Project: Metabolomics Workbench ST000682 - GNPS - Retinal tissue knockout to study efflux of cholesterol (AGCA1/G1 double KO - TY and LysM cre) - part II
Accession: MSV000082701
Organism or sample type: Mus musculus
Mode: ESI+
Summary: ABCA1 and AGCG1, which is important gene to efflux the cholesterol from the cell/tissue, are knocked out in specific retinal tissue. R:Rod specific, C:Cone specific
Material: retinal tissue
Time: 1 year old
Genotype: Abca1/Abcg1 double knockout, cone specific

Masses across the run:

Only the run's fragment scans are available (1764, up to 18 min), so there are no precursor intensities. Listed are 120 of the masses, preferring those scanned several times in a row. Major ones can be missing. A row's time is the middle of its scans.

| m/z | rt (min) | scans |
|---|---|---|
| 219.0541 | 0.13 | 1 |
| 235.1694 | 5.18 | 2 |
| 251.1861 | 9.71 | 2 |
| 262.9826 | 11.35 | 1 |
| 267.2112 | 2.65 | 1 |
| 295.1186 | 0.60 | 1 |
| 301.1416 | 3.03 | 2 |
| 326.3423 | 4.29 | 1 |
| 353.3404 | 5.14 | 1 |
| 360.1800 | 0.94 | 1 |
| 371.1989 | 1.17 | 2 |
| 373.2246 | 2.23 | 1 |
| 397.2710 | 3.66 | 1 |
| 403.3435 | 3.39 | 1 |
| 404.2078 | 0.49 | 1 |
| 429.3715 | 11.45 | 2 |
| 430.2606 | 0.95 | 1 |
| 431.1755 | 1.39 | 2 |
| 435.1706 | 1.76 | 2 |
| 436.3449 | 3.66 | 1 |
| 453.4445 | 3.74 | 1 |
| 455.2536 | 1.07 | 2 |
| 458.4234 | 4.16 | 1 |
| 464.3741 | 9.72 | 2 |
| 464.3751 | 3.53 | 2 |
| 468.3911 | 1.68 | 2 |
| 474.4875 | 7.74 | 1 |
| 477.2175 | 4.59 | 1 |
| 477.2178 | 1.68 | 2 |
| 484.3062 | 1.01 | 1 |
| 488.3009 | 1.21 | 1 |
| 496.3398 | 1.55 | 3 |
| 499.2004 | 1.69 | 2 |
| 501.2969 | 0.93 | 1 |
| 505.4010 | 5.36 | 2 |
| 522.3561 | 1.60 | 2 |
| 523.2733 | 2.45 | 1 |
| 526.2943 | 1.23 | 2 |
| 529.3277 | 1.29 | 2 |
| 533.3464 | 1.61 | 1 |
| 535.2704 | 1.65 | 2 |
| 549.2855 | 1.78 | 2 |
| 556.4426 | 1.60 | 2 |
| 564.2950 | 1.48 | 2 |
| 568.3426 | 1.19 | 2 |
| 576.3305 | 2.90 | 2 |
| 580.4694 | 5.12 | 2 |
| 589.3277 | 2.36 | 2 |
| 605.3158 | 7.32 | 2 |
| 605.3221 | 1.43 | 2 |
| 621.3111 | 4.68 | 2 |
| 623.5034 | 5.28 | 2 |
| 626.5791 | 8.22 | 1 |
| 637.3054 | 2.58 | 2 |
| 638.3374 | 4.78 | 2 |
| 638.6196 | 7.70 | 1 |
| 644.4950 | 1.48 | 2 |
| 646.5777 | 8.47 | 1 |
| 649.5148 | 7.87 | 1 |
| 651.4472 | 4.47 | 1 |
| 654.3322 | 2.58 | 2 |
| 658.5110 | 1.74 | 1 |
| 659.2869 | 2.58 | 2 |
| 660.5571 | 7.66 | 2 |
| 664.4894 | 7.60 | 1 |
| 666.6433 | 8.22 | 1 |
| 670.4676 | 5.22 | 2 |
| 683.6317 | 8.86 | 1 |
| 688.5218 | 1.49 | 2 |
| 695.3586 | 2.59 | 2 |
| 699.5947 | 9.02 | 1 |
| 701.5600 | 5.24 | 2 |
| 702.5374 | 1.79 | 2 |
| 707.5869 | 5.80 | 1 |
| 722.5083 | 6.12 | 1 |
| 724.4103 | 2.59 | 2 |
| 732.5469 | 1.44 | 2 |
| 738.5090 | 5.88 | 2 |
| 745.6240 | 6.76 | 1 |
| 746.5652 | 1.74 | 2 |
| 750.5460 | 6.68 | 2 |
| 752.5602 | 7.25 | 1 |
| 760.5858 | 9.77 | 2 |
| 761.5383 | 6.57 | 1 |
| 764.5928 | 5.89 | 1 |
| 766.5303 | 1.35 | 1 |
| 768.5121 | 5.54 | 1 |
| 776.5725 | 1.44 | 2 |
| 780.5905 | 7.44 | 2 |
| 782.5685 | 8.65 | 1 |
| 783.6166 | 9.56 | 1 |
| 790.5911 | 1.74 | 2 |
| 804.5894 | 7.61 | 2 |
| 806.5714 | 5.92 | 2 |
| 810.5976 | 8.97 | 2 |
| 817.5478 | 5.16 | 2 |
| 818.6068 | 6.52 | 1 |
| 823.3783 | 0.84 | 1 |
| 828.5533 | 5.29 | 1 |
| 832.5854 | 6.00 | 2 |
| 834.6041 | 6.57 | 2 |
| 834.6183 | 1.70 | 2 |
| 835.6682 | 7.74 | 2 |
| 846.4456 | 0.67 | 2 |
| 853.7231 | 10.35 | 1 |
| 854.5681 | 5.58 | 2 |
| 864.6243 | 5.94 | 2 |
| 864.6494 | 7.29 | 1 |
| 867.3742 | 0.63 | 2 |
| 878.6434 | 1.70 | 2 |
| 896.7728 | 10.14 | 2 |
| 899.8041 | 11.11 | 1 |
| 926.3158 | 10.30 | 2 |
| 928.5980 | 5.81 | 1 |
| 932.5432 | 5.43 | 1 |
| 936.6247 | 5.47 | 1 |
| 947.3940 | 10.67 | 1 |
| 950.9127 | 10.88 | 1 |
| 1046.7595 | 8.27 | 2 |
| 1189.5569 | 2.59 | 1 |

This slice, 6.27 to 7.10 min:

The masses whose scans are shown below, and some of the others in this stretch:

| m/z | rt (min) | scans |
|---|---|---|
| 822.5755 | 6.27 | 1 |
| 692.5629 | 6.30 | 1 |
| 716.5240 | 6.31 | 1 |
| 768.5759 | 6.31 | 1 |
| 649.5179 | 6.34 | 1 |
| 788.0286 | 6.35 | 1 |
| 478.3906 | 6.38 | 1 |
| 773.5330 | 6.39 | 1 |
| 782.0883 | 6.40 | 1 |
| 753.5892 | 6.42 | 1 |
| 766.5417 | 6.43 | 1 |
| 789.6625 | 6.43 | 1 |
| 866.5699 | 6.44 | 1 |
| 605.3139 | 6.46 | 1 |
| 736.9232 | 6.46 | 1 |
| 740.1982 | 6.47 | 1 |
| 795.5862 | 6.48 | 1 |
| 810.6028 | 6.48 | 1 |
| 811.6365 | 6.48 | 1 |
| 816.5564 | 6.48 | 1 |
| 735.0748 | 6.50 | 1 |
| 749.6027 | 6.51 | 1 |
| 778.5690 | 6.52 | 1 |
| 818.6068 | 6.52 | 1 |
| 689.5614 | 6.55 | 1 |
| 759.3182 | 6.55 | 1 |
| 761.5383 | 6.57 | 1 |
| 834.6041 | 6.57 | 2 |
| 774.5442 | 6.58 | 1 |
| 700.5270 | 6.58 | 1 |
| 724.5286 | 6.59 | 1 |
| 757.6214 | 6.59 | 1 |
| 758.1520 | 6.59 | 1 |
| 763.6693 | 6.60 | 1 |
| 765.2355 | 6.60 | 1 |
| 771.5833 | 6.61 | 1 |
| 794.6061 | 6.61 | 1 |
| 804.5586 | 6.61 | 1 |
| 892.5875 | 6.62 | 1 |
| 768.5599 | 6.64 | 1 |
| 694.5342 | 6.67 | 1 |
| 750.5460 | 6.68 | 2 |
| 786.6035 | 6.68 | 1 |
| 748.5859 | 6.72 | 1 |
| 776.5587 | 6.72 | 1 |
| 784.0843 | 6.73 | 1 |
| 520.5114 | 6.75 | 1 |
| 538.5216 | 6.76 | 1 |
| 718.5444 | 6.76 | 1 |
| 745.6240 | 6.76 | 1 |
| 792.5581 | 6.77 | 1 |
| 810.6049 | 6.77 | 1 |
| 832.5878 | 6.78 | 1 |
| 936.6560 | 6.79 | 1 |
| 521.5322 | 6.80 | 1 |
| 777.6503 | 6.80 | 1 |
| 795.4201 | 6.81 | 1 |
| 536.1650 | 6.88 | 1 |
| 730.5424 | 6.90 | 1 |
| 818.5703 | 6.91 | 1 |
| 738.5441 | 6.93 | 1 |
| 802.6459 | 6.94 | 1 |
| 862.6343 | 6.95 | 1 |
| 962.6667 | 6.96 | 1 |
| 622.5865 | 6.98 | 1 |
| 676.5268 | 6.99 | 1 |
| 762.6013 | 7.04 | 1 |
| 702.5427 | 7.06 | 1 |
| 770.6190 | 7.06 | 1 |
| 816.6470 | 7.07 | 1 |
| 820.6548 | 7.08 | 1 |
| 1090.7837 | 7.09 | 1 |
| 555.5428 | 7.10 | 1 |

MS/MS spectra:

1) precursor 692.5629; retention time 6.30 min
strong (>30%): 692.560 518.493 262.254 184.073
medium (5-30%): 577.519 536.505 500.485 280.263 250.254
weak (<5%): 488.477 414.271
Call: Level 3: PC O-30:0 | C38H78NO7P | [M+H]+.
Fragment ions: 692.560 C38H79NO7P+ (precursor); 577.519 C37H69O4+; 536.505 C34H66NO3+; 280.263 C18H34NO+; 262.254 C18H32N+; 250.254 C17H32N+; 184.073 C5H15NO4P+

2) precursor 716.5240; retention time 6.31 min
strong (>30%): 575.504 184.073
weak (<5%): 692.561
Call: Ion formula probably C39H75NO8P+. Estimated probability 0.87. Likely class: Glycerophospholipids.
Fragment ions: 575.504 C37H67O4+; 184.073 C5H15NO4P+

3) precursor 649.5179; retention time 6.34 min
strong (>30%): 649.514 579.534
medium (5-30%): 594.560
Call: Ion formula probably C38H69N2O6+. This scan alone may not settle the call. Much of the strong signal is not assigned to this ion.

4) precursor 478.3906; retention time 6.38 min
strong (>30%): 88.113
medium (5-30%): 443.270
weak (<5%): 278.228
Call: Ion formula probably C29H52NO4+. Estimated probability 0.75. Likely class: Steroids and steroid derivatives.
Fragment ions: 88.113 C5H14N+

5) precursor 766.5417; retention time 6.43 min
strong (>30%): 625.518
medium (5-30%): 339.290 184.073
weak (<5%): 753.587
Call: Composition C43H77NO8P+; not identified further. Estimated probability 1.00. Likely class: Glycerophospholipids.
Fragment ions: 625.518 C41H69O4+; 339.290 C21H39O3+; 184.073 C5H15NO4P+

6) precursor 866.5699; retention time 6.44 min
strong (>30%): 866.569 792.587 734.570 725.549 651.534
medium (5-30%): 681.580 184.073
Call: Ion formula probably C51H81NO8P+. Estimated probability 0.63.
Fragment ions: 866.569 C51H81NO8P+ (precursor); 734.570 C47H76NO5+; 681.580 C45H77O4+; 184.073 C5H15NO4P+

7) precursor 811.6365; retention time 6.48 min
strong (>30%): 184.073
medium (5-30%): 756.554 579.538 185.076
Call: Ion formula probably C46H88N2O7P+. Estimated probability 0.60.
Fragment ions: 184.073 C5H15NO4P+

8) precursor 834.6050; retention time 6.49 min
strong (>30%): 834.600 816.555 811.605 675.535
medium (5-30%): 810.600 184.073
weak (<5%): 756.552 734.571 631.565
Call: Level 3: PC 40:6 | C48H84NO8P | [M+H]+.
Fragment ions: 834.600 C48H85NO8P+ (precursor); 631.565 C41H75O4+; 184.073 C5H15NO4P+

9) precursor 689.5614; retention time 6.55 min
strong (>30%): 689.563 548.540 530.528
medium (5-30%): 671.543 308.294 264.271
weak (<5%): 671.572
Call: C38H78N2O6P+; most likely C38H77N2O6P as [M+H]+. No structure assigned. Estimated probability 0.98. Likely class: Organic phosphoric acids and derivatives.
Fragment ions: 689.563 C38H78N2O6P+ (precursor); 548.540 C36H70NO2+; 530.528 C36H68NO+; 308.294 C20H38NO+

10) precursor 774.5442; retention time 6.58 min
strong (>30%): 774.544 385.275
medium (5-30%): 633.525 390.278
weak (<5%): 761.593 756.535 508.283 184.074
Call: C45H77NO7P+; most likely C45H76NO7P as [M+H]+. No structure assigned. Estimated probability 1.00. Likely class: Glycerophospholipids.
Fragment ions: 774.544 C45H77NO7P+ (precursor); 756.535 C45H75NO6P+; 633.525 C43H69O3+; 508.283 C27H43NO6P+; 385.275 C25H37O3+; 184.074 C5H15NO4P+

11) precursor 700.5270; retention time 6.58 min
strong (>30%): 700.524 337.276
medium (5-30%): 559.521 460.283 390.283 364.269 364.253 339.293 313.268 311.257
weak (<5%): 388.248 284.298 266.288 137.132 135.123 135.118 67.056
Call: Composition C39H75NO7P+; not identified further. Estimated probability 1.00. Likely class: Glycerophospholipids.
Fragment ions: 700.524 C39H75NO7P+ (precursor); 559.521 C34H72O3P+; 460.283 C23H43NO6P+; 388.248 C16H39NO7P+; 339.293 C24H37N+•; 311.257 C19H35O3+; 137.132 C10H17+; 135.118 C10H15+

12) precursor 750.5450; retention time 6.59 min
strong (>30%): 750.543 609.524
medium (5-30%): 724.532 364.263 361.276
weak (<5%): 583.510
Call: C43H77NO7P+; most likely C43H76NO7P as [M+H]+. No structure assigned. Estimated probability 0.97. Likely class: Glycerophospholipids.
Fragment ions: 750.543 C43H77NO7P+ (precursor); 724.532 C41H75NO7P+; 609.524 C41H69O3+

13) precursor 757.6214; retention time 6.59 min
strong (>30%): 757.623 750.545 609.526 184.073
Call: C43H86N2O6P+; most likely C43H85N2O6P as [M+H]+. No structure assigned. Estimated probability 0.97. Likely class: Sphingolipids.
Fragment ions: 757.623 C43H86N2O6P+ (precursor); 184.073 C5H15NO4P+

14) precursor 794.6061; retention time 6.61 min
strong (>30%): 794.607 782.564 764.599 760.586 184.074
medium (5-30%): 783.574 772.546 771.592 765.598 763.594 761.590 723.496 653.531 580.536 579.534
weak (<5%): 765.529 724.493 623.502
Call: ether phosphatidylcholine; PC O-38:5; C46H84NO7P; [M+H]+.
Fragment ions: 794.607 C46H85NO7P+ (precursor); 765.598 C45H84NO6P+•; 764.599 C45H83NO6P+; 623.502 C34H72O7P+; 579.534 C37H71O4+; 184.074 C5H15NO4P+

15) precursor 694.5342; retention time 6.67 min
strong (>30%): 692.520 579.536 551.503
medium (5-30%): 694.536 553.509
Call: [M+NH4]+ of C37H73O8P; a weak lead is 1,2-dipalmitoyl-glycero-3-phosphoethanol, CCCCCCCCCCCCCCCC(=O)OCC(COP(=O)(O)OCC)OC(=O)CCCCCCCCCCCCCCC or something close to it. Estimated probability 0.69. Likely class: Glycerophospholipids.
Fragment ions: 694.536 C37H77NO8P+ (precursor); 551.503 C35H67O4+
Possible structures for C37H73O8P [M+NH4]+ (probability): 1,2-dipalmitoyl-glycero-3-phosphoethanol, CCCCCCCCCCCCCCCC(=O)OCC(COP(=O)(O)OCC)OC(=O)CCCCCCCCCCCCCCC 15%; something else 85%

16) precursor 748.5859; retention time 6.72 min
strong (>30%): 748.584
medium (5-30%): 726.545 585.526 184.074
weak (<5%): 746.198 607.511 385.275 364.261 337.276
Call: PC 33:0, C41H82NO8P, [M+H]+; phosphatidylcholine by its class-specific fragments.
Fragment ions: 748.584 C41H83NO8P+ (precursor); 585.526 C39H69O3+; 385.275 C25H37O3+; 184.074 C5H15NO4P+

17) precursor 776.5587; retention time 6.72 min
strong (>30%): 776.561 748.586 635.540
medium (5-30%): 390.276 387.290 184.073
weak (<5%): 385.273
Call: Composition C45H79NO7P+; not identified further. Estimated probability 0.99. Likely class: Glycerophospholipids.
Fragment ions: 776.561 C45H79NO7P+ (precursor); 635.540 C43H71O3+; 390.276 C20H41NO4P+; 387.290 C25H39O3+; 184.073 C5H15NO4P+

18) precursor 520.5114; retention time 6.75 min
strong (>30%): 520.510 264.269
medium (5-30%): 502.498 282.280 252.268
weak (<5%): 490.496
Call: Composition C34H66NO2+; not identified further. Estimated probability 1.00. Likely class: Sphingolipids.
Fragment ions: 520.510 C34H66NO2+ (precursor); 502.498 C34H64NO+; 282.280 C18H36NO+; 264.269 C18H34N+; 252.268 C17H34N+

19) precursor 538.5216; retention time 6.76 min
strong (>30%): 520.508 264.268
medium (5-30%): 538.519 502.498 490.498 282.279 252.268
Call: Fragments are those of a ceramide. Mass fits Cer 18:1;O2/16:0, C34H67NO3, as [M+H]+.
Fragment ions: 538.519 C34H68NO3+ (precursor); 520.508 C34H66NO2+; 502.498 C34H64NO+; 490.498 C33H64NO+; 282.279 C18H36NO+; 264.268 C18H34N+; 252.268 C17H34N+

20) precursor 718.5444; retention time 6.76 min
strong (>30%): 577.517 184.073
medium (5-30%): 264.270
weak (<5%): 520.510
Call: Composition C39H77NO8P+; not identified further. Estimated probability 1.00. Likely class: Glycerophospholipids.
Fragment ions: 577.517 C37H69O4+; 520.510 C34H66NO2+; 264.270 C18H34N+; 184.073 C5H15NO4P+

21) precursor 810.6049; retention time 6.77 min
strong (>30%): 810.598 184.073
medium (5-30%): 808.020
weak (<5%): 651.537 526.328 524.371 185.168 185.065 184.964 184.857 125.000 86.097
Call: Level 3: PC 38:4 | C46H84NO8P | [M+H]+.
Fragment ions: 810.598 C46H85NO8P+ (precursor); 651.537 C43H71O4+; 526.328 C28H49NO6P+; 524.371 C26H55NO7P+; 184.073 C5H15NO4P+; 125.000 C2H6O4P+

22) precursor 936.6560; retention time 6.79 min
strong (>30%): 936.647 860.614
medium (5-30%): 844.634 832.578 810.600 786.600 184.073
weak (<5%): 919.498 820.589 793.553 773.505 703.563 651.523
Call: Ion formula probably C49H95NO13P+. Estimated probability 0.51.
Fragment ions: 936.647 C49H95NO13P+ (precursor); 810.600 C46H85NO8P+; 786.600 C44H85NO8P+; 703.563 C40H80O7P+; 184.073 C5H15NO4P+

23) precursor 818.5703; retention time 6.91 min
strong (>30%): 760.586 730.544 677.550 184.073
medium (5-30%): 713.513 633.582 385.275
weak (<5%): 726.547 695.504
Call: Composition C47H81NO8P+; not identified further. Estimated probability 0.96. Likely class: Glycerophospholipids.
Fragment ions: 730.544 C47H72NO5+; 677.550 C45H73O4+; 633.582 C41H77O4+; 385.275 C25H37O3+; 184.073 C5H15NO4P+

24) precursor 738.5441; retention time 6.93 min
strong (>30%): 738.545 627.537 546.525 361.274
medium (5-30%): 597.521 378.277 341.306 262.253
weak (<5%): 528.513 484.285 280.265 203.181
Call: Ion formula probably C42H77NO7P+.
Fragment ions: 738.545 C42H77NO7P+ (precursor); 627.537 C41H71O4+; 597.521 C40H69O3+; 546.525 C36H68NO2+; 528.513 C36H66NO+; 361.274 C23H37O3+; 341.306 C21H41O3+; 262.253 C18H32N+

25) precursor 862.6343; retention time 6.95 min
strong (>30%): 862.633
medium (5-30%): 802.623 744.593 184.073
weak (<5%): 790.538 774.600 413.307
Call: Fragments are those of a phosphatidylcholine. Mass fits PC 42:6, C50H88NO8P, as [M+H]+.
Fragment ions: 862.633 C50H89NO8P+ (precursor); 790.538 C45H77NO8P+; 184.073 C5H15NO4P+

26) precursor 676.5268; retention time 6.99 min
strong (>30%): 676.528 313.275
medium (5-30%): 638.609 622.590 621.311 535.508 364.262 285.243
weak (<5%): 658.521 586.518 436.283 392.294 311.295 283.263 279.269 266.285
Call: Lipid PE O-32:1 (C37H74NO7P, [M+H]+); chains and positions are not fixed. Estimated probability 0.94.
Fragment ions: 676.528 C37H75NO7P+ (precursor); 535.508 C35H67O3+; 436.283 C21H43NO6P+; 392.294 C20H43NO4P+; 313.275 C19H37O3+; 311.295 C20H39O2+; 285.243 C17H33O3+; 283.263 C18H35O2+; 279.269 C19H35O+

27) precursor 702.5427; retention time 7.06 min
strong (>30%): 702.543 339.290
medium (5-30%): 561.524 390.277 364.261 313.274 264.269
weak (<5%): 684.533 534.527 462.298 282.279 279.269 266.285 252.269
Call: Composition C39H77NO7P+; not identified further. Estimated probability 1.00. Likely class: Glycerophospholipids.
Fragment ions: 702.543 C39H77NO7P+ (precursor); 684.533 C39H75NO6P+; 561.524 C37H69O3+; 534.527 C35H68NO2+; 462.298 C23H45NO6P+; 390.277 C20H41NO4P+; 339.290 C21H39O3+; 313.274 C19H37O3+; 282.279 C18H36NO+; 279.269 C19H35O+; 264.269 C18H34N+; 252.269 C17H34N+

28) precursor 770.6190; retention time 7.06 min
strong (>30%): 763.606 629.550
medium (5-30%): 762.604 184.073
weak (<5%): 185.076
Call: Ion formula probably C43H85N3O6P+.

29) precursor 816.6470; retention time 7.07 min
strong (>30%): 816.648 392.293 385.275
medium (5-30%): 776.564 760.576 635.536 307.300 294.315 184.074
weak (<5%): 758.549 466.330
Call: Probably PC 38:1, C46H90NO8P, as [M+H]+. This scan alone may not settle the call. Estimated probability 0.85.
Fragment ions: 816.648 C46H91NO8P+ (precursor); 385.275 C25H37O3+; 307.300 C21H39O+; 294.315 C20H40N+; 184.074 C5H15NO4P+

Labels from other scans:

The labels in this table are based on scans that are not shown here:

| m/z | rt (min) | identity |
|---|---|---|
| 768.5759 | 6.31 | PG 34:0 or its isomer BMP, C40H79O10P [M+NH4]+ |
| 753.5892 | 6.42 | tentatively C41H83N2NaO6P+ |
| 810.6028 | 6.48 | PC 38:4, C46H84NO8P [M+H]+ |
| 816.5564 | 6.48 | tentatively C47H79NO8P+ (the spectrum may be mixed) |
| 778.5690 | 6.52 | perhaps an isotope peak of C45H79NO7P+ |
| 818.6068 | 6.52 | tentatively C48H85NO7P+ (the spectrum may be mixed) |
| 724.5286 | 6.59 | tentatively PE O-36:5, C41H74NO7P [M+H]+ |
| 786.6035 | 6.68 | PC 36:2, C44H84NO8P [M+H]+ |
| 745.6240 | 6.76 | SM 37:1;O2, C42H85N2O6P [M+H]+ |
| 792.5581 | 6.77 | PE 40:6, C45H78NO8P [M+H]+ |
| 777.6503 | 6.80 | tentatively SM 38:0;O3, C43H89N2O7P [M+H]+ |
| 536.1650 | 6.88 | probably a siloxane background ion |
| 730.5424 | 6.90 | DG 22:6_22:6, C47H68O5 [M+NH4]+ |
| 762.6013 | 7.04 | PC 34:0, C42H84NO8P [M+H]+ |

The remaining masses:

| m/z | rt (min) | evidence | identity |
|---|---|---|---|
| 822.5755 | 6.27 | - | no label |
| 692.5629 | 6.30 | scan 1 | PC O-30:0, C38H78NO7P [M+H]+ |
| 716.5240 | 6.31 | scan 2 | tentatively C39H75NO8P+ |
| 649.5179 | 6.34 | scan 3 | tentatively C38H69N2O6+ (the spectrum may be mixed) |
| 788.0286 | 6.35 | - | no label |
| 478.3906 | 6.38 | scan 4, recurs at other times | tentatively C29H52NO4+ (perhaps background, or a peak's tail) |
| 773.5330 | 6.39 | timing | probably [M+Na]+ of the molecule that gives 768.5759 (PG 34:0 or its isomer BMP) |
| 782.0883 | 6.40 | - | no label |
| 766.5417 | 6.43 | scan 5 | C43H77NO8P+ |
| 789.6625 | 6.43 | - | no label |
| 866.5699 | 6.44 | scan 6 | tentatively C51H81NO8P+ |
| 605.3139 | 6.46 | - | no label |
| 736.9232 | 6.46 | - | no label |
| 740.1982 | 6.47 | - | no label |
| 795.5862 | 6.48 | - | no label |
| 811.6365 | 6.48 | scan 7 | tentatively C46H88N2O7P+ |
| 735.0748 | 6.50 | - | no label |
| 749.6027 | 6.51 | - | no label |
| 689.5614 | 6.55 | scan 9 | probably C38H77N2O6P [M+H]+ |
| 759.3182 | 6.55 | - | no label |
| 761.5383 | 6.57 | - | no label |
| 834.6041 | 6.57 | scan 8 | PC 40:6, C48H84NO8P [M+H]+ |
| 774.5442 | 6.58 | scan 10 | probably C45H76NO7P [M+H]+ |
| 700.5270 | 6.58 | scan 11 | C39H75NO7P+ |
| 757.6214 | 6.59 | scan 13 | probably C43H85N2O6P [M+H]+ |
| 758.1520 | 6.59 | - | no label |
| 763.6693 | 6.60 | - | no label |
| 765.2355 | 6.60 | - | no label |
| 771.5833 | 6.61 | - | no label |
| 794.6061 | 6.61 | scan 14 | PC O-38:5, C46H84NO7P [M+H]+ |
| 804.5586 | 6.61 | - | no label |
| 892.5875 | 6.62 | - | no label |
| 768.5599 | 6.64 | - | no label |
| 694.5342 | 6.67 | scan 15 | tentatively 1,2-dipalmitoyl-glycero-3-phosphoethanol or an isomer, C37H73O8P [M+NH4]+ |
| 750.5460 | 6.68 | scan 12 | probably C43H76NO7P [M+H]+ |
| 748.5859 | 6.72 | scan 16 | PC 33:0, C41H82NO8P [M+H]+ |
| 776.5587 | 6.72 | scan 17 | C45H79NO7P+ |
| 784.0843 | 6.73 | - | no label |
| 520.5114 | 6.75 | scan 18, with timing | probably [M+H-H2O]+ of the molecule that gives 538.5216 (Cer 18:1;O2/16:0) |
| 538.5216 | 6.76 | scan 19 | Cer 18:1;O2/16:0, C34H67NO3 [M+H]+ |
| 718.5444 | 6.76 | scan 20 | C39H77NO8P+ |
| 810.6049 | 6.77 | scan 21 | PC 38:4, C46H84NO8P [M+H]+ |
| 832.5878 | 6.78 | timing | probably [M+Na]+ of the molecule that gives 810.6049 (PC 38:4) |
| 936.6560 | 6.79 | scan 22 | tentatively C49H95NO13P+ |
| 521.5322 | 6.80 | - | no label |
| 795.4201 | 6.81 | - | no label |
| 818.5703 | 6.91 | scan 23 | C47H81NO8P+ |
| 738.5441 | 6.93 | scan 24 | tentatively C42H77NO7P+ |
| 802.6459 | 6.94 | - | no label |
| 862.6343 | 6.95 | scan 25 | PC 42:6, C50H88NO8P [M+H]+ |
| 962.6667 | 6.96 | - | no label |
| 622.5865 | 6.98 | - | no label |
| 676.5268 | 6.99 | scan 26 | PE O-32:1, C37H74NO7P [M+H]+ |
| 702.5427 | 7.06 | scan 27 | C39H77NO7P+ |
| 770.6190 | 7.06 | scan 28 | tentatively C43H85N3O6P+ |
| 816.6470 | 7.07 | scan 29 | likely PC 38:1, C46H90NO8P [M+H]+ |
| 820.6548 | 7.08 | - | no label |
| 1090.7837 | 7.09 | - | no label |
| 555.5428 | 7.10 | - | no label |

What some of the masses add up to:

- At 6.31 min, 2 masses probably come from one molecule, PG 34:0 or its isomer BMP (C40H79O10P): 768.5759 [M+NH4]+ and 773.5330 [M+Na]+.
- At 6.76 min, 2 masses probably come from one molecule, Cer 18:1;O2/16:0 (C34H67NO3): 538.5216 [M+H]+ and 520.5114 [M+H-H2O]+.
- At 6.77 min, 2 masses probably come from one molecule, PC 38:4 (C46H84NO8P): 810.6049 [M+H]+ and 832.5878 [M+Na]+.